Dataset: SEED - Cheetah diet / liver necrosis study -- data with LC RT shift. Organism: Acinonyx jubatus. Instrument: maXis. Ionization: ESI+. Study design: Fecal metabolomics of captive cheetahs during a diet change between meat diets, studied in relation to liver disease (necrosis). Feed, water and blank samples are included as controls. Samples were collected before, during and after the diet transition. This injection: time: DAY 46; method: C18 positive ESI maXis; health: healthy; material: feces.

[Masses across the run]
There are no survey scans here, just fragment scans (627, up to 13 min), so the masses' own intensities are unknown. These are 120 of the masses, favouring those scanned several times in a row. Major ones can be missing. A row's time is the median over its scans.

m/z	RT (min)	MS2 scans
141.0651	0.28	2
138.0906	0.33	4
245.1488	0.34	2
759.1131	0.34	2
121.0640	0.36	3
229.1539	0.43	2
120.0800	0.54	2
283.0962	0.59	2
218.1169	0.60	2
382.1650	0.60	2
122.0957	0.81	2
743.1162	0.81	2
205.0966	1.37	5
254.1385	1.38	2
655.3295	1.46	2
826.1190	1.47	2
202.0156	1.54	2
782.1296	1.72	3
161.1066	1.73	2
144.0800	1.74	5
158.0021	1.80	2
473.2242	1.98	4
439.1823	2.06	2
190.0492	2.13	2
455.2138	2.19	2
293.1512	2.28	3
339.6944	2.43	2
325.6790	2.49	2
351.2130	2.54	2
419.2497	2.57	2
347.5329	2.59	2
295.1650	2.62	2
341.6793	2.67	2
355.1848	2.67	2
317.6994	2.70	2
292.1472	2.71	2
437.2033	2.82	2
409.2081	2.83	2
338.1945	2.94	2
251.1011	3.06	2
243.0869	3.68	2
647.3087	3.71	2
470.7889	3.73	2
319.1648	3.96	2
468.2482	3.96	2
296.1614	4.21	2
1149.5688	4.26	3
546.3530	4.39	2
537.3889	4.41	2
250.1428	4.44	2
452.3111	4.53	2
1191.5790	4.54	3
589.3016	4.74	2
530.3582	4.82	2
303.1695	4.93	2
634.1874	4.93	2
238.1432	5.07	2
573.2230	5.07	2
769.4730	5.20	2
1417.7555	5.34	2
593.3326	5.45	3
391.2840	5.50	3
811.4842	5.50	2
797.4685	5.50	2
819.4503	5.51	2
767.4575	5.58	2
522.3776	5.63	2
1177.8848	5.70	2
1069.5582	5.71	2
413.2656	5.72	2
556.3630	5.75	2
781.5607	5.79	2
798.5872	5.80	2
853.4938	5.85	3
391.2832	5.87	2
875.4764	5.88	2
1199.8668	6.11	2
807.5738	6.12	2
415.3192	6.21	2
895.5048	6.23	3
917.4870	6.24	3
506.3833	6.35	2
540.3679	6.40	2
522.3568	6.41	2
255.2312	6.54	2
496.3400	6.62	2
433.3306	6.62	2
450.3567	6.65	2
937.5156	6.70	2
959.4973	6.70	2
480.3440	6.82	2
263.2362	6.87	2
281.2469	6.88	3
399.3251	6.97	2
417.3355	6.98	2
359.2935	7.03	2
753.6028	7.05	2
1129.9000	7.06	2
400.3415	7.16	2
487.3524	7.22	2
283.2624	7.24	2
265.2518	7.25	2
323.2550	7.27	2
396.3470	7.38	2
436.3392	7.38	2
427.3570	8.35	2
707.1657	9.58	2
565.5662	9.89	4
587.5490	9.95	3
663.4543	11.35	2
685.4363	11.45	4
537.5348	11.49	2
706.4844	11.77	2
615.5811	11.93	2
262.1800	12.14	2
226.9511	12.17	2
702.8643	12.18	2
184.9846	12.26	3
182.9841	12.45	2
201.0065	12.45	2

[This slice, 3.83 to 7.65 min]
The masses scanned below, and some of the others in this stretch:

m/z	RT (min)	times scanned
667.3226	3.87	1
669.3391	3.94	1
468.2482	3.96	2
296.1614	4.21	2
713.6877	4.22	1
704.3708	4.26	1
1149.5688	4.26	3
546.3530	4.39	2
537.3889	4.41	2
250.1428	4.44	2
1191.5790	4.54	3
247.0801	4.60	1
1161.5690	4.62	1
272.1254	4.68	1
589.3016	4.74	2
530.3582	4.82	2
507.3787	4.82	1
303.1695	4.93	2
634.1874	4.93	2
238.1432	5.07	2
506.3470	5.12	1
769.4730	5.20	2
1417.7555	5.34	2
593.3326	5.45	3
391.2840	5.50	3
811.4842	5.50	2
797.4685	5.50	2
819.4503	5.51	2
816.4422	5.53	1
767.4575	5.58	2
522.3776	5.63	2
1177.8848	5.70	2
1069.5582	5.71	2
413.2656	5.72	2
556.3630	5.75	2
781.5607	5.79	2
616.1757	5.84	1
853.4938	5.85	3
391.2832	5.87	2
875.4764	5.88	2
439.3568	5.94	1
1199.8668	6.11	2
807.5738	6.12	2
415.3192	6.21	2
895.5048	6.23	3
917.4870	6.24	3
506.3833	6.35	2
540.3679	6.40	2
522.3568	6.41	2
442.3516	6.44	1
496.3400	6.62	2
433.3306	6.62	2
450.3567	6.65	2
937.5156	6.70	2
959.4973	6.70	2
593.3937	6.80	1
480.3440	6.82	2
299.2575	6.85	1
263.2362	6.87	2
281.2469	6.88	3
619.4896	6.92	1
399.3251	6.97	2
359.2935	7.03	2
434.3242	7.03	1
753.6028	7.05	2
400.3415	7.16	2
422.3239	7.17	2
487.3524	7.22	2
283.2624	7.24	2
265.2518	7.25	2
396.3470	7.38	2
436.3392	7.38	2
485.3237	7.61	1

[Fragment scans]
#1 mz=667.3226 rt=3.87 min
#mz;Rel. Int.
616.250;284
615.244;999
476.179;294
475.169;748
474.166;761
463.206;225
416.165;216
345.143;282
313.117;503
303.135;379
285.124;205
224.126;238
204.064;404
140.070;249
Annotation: Small ions: 140.070 C7H10NO2+. No formula scored well. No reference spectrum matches.

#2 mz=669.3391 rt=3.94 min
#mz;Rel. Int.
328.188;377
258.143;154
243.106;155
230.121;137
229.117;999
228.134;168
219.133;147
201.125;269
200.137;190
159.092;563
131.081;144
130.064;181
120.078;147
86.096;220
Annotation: Small ions: 130.064 C9H8N+, 86.096 C5H12N+. No formula scored well. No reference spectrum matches.

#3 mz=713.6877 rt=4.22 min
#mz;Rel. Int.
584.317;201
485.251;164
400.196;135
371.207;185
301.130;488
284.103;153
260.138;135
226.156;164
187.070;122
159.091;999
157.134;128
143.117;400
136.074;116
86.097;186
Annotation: Small ions: 159.091 C10H11N2+, 143.117 C7H15N2O+. Formula candidates: C47H89N2O2+, score 0.17. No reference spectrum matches.

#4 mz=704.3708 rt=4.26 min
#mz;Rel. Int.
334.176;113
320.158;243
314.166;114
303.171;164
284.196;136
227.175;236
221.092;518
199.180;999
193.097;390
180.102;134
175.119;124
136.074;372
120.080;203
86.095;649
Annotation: Small ions: 120.080 C8H10N+, 86.095 C5H12N+. No formula scored well. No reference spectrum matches.

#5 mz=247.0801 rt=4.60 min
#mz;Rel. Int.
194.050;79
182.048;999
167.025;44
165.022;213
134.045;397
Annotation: Tentative composition C10H15O7+. May be an in-source fragment. Much of the strong signal is not assigned to this ion.

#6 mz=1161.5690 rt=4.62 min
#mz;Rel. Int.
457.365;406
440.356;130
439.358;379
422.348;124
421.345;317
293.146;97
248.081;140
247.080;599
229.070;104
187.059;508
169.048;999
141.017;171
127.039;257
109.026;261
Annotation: Likely formula C56H88O25 ([M+H]+, ion C56H89O25+). Confidence 0.83.
Peak formulas, by exact mass: 127.039: C6H7O3+ | 141.017: C6H5O4+ | 169.048: C8H9O4+ | 187.059: C8H11O5+ | 229.070: C10H13O6+ | 247.080: C10H15O7+ | 421.345: C30H45O+ | 457.365: C30H49O3+

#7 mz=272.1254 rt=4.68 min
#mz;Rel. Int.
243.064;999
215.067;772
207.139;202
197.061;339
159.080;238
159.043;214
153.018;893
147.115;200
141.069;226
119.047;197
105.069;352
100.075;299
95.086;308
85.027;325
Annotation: Likely formula C14H19NO3 ([M+Na]+, ion C14H19NNaO3+). Another ion of the same compound would help confirm this. Confidence 0.78.
Peak formulas, by exact mass: 85.027: C4H5O2+ | 100.075: C5H10NO+ | 105.069: C8H9+ | 119.047: C6H8NaO+ | 141.069: C11H9+ | 147.115: C11H15+ | 159.043: C10H7O2+ | 159.080: C11H11O+ | 215.067: C11H12NaO3+

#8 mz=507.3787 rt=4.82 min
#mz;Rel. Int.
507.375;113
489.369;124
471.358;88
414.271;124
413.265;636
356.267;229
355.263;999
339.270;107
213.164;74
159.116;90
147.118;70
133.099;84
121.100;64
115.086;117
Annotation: Tentative composition C29H51N2O5+. Much of the strong signal is not assigned to this ion.

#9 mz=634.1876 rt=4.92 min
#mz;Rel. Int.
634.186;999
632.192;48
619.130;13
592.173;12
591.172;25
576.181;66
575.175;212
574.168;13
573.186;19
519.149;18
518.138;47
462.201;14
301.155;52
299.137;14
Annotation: Formula candidates: C31H33NNaO12+, score 0.09. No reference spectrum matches.

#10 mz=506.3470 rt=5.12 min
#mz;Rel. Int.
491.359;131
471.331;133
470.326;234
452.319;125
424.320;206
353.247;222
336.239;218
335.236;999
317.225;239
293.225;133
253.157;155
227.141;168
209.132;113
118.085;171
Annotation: Tentative composition C29H48NO6+.

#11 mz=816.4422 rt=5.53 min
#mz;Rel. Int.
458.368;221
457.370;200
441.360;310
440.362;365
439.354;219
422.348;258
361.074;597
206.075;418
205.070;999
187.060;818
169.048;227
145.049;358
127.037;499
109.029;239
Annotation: Small ions: 109.029 C6H5O2+. No formula scored well. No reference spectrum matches.

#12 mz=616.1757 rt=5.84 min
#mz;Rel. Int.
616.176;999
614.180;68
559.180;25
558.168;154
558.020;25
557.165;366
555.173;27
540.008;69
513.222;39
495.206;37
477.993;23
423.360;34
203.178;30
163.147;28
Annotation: Small ions: 163.147 C12H19+. No formula scored well. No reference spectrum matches.

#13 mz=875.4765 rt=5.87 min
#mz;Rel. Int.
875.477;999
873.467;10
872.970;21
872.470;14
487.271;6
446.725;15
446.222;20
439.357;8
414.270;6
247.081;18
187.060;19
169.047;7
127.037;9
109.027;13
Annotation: Likely formula C45H72O15 ([M+Na]+, ion C45H72NaO15+). Another ion of the same compound would help confirm this. Confidence 0.87.
Peak formulas, by exact mass: 109.027: C6H5O2+ | 127.037: C6H7O3+ | 169.047: C6H10NaO4+ | 247.081: C10H15O7+ | 414.270: C24H39NaO4+• | 439.357: C30H47O2+ | 487.271: C21H43O12+ | 875.477: C45H72NaO15+ (precursor)

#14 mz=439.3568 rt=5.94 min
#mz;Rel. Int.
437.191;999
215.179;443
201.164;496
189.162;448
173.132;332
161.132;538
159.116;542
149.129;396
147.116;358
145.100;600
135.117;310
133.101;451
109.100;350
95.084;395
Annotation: Composition C30H47O2+; not identified further. Confidence 1.00. Likely class: Prenol lipids.
Peak formulas, by exact mass: 95.084: C7H11+ | 109.100: C8H13+ | 133.101: C10H13+ | 135.117: C10H15+ | 145.100: C11H13+ | 147.116: C11H15+ | 159.116: C12H15+ | 161.132: C12H17+ | 173.132: C13H17+ | 189.162: C14H21+ | 201.164: C15H21+ | 215.179: C16H23+

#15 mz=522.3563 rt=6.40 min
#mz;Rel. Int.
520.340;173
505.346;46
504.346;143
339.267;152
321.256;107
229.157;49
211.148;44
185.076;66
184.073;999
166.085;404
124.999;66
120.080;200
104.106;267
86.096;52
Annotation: Level 3: LPC 18:1 | C26H52NO7P | [M+H]+.
Peak formulas, by exact mass: 86.096: C5H12N+ | 104.106: C5H14NO+ | 120.080: C8H10N+ | 124.999: C2H6O4P+ | 166.085: C9H12NO2+ | 184.073: C5H15NO4P+ | 211.148: C16H19+ | 229.157: C16H21O+ | 339.267: C24H35O+

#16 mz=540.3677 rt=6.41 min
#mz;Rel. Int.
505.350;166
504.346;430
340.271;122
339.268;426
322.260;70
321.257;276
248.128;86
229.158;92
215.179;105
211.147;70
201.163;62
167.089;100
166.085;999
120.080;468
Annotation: Phe-DCA, C33H49NO5, [M+H]+, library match (level 2). SMILES CC(CCC(=O)NC(Cc1ccccc1)C(=O)O)C1CCC2C3CCC4CC(O)CCC4(C)C3CC(O)C12C Alternative with the same formula: Phenylalanine conjugated chenodeoxycholic acid (CC(CCC(=O)NC(Cc1ccccc1)C(=O)O)C1CCC2C3C(O)CC4CC(O)CCC4(C)C3CCC12C).
Peak formulas, by exact mass: 120.080: C8H10N+ | 166.085: C9H12NO2+ | 201.163: C15H21+ | 211.147: C16H19+ | 215.179: C16H23+ | 229.158: C16H21O+ | 248.128: C14H18NO3+ | 321.257: C24H33+ | 339.268: C24H35O+ | 504.346: C33H46NO3+

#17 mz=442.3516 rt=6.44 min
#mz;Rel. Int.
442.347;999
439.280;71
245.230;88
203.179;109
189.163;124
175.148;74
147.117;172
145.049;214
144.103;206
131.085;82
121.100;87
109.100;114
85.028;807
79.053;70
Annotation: Tentative composition C25H48NO5+. Confidence 0.73.
Peak formulas, by exact mass: 79.053: C6H7+ | 85.028: C4H5O2+ | 109.100: C8H13+ | 121.100: C9H13+ | 131.085: C10H11+ | 145.049: C6H9O4+ | 147.117: C11H15+ | 175.148: C13H19+ | 189.163: C14H21+ | 203.179: C15H23+ | 442.347: C25H48NO5+ (precursor)

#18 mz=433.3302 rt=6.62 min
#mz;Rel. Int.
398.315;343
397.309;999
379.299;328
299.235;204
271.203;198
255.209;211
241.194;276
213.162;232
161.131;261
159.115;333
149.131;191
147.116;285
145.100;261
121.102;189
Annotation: Composition C27H45O4+; not identified further. Confidence 1.00. Likely class: Steroids and steroid derivatives.
Peak formulas, by exact mass: 145.100: C11H13+ | 147.116: C11H15+ | 149.131: C11H17+ | 159.115: C12H15+ | 161.131: C12H17+ | 213.162: C16H21+ | 241.194: C18H25+ | 255.209: C19H27+ | 271.203: C19H27O+ | 299.235: C21H31O+ | 379.299: C27H39O+ | 397.309: C27H41O2+

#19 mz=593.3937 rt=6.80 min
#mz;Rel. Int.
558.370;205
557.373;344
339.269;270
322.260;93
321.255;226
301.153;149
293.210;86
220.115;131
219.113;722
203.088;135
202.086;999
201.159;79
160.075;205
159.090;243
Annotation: [M+H]+ of C36H52N2O5, probably COC(=O)C(Cc1c[nH]c2ccccc12)NC(=O)CCC(C)C1CCC2C3CCC4CC(O)CCC4(C)C3CC(O)C12C. Confidence 0.70.
Ranked candidates for C36H52N2O5 [M+H]+: COC(=O)C(Cc1c[nH]c2ccccc12)NC(=O)CCC(C)C1CCC2C3CCC4CC(O)CCC4(C)C3CC(O)C12C: 70% | COC(=O)C(Cc1c[nH]c2ccccc12)NC(=O)CCC(C)C1CCC2C3C(O)CC4CC(O)CCC4(C)C3CCC12C: 13% | not listed: 17%
Peak formulas, by exact mass: 159.090: C10H11N2+ tryptophan immonium | 160.075: C10H10NO+ | 201.159: C10H21N2O2+ | 202.086: C12H12NO2+ (*C(Cc1c[nH]c2ccccc12)C(=O)OC) | 219.113: C12H15N2O2+ (*NC(Cc1c[nH]c2ccccc12)C(=O)OC) | 293.210: C18H29O3+ | 301.153: C17H21N2O3+ (*C(C)CCC(=O)NC(Cc1c[nH]c2ccccc12)C(=O)OC) | 321.255: C24H33+ | 557.373: C36H49N2O3+

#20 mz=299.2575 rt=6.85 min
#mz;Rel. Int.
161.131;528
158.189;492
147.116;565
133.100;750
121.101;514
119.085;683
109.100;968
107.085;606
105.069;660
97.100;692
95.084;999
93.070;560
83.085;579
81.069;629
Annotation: Tentatively the lipid FA 16:1;O ethyl ester (C18H34O3, [M+H]+). Confidence 0.56.
Peak formulas, by exact mass: 81.069: C6H9+ | 83.085: C6H11+ | 93.070: C7H9+ | 95.084: C7H11+ | 97.100: C7H13+ | 105.069: C8H9+ | 107.085: C8H11+ | 109.100: C8H13+ | 119.085: C9H11+ | 121.101: C9H13+ | 133.100: C10H13+ | 147.116: C11H15+ | 161.131: C12H17+

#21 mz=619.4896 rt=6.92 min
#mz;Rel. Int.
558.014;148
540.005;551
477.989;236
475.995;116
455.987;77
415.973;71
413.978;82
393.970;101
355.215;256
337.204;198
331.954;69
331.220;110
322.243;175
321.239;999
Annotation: Appears at about the same time as scan 20, and together they fit one molecule, C18H34O3, as [M+H]+ there and [2M+Na]+ here. The ion is then C36H68NaO6+.

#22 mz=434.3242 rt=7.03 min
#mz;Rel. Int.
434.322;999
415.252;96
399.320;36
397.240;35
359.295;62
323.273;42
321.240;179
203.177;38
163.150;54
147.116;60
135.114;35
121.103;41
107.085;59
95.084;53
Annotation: Composition C24H45NNaO4+; not identified further. Another ion of the same compound would help confirm this.

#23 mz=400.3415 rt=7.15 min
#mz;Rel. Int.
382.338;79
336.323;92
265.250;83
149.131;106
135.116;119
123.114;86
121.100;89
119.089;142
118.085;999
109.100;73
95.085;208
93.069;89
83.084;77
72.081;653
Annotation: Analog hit: a known compound | CC(C)C(NC(=O)CCC(C)C1CCC2C3CCC4CC(O)CCC4(C)C3CCC12C)C(=O)O | [M+H]+ | delta -76.0313 | -C6H4. So [M+H]+ of C23H45NO4. The link is tentative.
Peak formulas, by exact mass: 72.081: C4H10N+ | 93.069: C7H9+ | 95.085: C7H11+ | 109.100: C8H13+ | 118.085: C5H12NO2+ | 121.100: C9H13+ | 135.116: C10H15+ | 149.131: C11H17+ | 265.250: C18H33O+ | 336.323: C22H42NO+

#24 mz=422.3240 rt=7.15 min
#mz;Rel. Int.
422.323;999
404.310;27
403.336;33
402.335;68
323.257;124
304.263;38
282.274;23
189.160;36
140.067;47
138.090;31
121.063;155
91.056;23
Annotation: Appears at about the same time as scan 23, and the two masses fit one molecule, C23H45NO4, as [M+H]+ there and [M+Na]+ here. That would make the ion C23H45NNaO4+.
Peak formulas, by exact mass: 121.063: C8H9O+ | 138.090: C8H12NO+ | 140.067: C5H11NNaO2+ | 304.263: C20H34NO+ | 323.257: C20H35O3+ | 404.310: C23H43NNaO3+ | 422.323: C23H45NNaO4+ (precursor)

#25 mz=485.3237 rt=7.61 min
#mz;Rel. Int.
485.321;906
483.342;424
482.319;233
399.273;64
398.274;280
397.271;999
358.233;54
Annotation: Likely formula C28H46O5 ([M+Na]+, ion C28H46NaO5+). This scan alone may not settle the call. Confidence 0.84.
Ranked candidates for C28H46O5 [M+Na]+: CCCC(=O)OC1CCC2(C)C(C1)CC(O)C1C2CCC2(C)C(C(C)CCC(=O)O)CCC12 (in silico): 5% | CC(CCC(=O)OCC=CCO)C1CCC2C3CCC4CC(O)CCC4(C)C3CC(O)C12C: 3% | CCCC(=O)OC1CCC2(C)C(CCC3C2CC(O)C2(C)C(C(C)CCC(=O)O)CCC32)C1 (in silico): 3% | not listed: 89%

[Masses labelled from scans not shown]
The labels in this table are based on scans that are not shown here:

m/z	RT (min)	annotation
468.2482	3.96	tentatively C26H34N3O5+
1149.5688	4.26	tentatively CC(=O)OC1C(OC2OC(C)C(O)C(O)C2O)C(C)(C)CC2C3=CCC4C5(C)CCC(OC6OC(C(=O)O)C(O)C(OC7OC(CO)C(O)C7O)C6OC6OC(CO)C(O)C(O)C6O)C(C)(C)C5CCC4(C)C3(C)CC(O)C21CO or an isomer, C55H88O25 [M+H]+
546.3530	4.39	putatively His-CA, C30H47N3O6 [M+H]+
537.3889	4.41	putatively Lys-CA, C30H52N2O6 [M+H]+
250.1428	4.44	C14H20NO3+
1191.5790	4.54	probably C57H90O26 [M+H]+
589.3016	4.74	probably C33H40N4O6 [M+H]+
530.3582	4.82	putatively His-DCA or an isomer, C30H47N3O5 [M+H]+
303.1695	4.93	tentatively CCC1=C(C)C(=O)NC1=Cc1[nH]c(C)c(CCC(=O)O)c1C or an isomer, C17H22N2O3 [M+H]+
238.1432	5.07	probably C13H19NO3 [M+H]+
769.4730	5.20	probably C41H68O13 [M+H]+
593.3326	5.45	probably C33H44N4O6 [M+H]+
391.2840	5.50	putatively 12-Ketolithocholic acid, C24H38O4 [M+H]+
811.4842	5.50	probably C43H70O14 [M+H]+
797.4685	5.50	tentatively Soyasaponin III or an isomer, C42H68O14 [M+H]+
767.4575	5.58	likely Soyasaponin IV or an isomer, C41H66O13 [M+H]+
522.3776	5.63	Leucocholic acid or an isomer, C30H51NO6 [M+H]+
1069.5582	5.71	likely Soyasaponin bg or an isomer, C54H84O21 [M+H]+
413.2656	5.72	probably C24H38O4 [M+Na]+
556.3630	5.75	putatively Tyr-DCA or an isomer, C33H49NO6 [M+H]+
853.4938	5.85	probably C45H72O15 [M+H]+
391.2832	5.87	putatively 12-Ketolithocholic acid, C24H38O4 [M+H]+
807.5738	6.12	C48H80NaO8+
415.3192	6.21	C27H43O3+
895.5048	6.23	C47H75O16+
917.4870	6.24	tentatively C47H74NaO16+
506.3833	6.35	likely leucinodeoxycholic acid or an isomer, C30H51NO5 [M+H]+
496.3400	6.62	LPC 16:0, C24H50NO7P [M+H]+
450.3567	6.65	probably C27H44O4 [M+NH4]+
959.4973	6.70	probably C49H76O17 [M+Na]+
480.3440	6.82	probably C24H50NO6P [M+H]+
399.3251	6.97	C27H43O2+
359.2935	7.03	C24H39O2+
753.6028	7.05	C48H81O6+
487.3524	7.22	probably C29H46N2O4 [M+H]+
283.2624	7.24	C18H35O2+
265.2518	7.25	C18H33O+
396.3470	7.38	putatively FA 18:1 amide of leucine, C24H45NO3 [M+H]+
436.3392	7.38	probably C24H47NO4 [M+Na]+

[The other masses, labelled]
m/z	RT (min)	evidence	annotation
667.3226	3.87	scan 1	unknown
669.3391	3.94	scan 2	unknown
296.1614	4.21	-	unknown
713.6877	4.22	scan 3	unknown
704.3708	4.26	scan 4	unknown
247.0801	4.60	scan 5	tentatively C10H15O7+ (the spectrum may be mixed)
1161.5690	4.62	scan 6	probably C56H88O25 [M+H]+
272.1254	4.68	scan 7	probably C14H19NO3 [M+Na]+
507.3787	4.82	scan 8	tentatively C29H51N2O5+ (the spectrum may be mixed)
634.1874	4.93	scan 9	unknown
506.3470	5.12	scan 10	tentatively C29H48NO6+
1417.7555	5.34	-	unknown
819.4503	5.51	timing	probably [M+Na]+ of the molecule that gives 797.4685 (tentatively Soyasaponin III or an isomer)
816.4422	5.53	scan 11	unknown
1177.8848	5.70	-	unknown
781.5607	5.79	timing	probably [2M+H]+ of the molecule that gives 391.2832 (putatively 12-Ketolithocholic acid)
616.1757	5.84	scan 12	unknown
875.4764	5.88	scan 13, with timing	probably [M+Na]+ of the molecule that gives 853.4938 (C45H72O15)
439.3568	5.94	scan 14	C30H47O2+
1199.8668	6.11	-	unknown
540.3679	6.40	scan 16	putatively Phe-DCA or an isomer, C33H49NO5 [M+H]+
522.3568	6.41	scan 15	LPC 18:1, C26H52NO7P [M+H]+
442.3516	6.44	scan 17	tentatively C25H48NO5+
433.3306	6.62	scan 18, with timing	probably [M+H]+ of the molecule that gives 450.3567 (C27H44O4)
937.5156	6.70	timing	probably [M+H]+ of the molecule that gives 959.4973 (C49H76O17)
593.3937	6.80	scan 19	likely COC(=O)C(Cc1c[nH]c2ccccc12)NC(=O)CCC(C)C1CCC2C3CCC4CC(O)CCC4(C)C3CC(O)C12C, C36H52N2O5 [M+H]+
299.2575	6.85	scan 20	tentatively FA 16:1;O ethyl ester, C18H34O3 [M+H]+
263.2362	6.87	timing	probably [M+H-2H2O]+ of the molecule that gives 299.2575 (tentatively FA 16:1;O ethyl ester)
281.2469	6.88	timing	probably [M+H-H2O]+ of the molecule that gives 299.2575 (tentatively FA 16:1;O ethyl ester)
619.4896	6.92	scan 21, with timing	probably [2M+Na]+ of the molecule that gives 299.2575 (tentatively FA 16:1;O ethyl ester)
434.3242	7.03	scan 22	probably C24H45NNaO4+
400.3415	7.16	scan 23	probably C23H45NO4 [M+H]+
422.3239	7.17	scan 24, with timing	probably [M+Na]+ of the molecule that gives 400.3415 (C23H45NO4)
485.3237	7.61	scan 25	probably C28H46O5 [M+Na]+

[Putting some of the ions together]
- At 5.50 min, 2 masses probably come from one molecule, tentatively Soyasaponin III or an isomer (C42H68O14): 797.4685 [M+H]+ and 819.4503 [M+Na]+.
- At 5.85 min, 2 masses probably come from one molecule, C45H72O15: 853.4938 [M+H]+ and 875.4764 [M+Na]+.
- At 5.87 min, 2 masses probably come from one molecule, putatively 12-Ketolithocholic acid (C24H38O4): 391.2832 [M+H]+ and 781.5607 [2M+H]+.
- At 6.65 min, 2 masses probably come from one molecule, C27H44O4: 450.3567 [M+NH4]+ and 433.3306 [M+H]+.
- At 6.70 min, 2 masses probably come from one molecule, C49H76O17: 959.4973 [M+Na]+ and 937.5156 [M+H]+.
- At 6.85 min, 4 masses probably come from one molecule, tentatively FA 16:1;O ethyl ester (C18H34O3): 299.2575 [M+H]+, 281.2469 [M+H-H2O]+, 263.2362 [M+H-2H2O]+ and 619.4896 [2M+Na]+.
- At 7.16 min, 2 masses probably come from one molecule, C23H45NO4: 400.3415 [M+H]+ and 422.3239 [M+Na]+.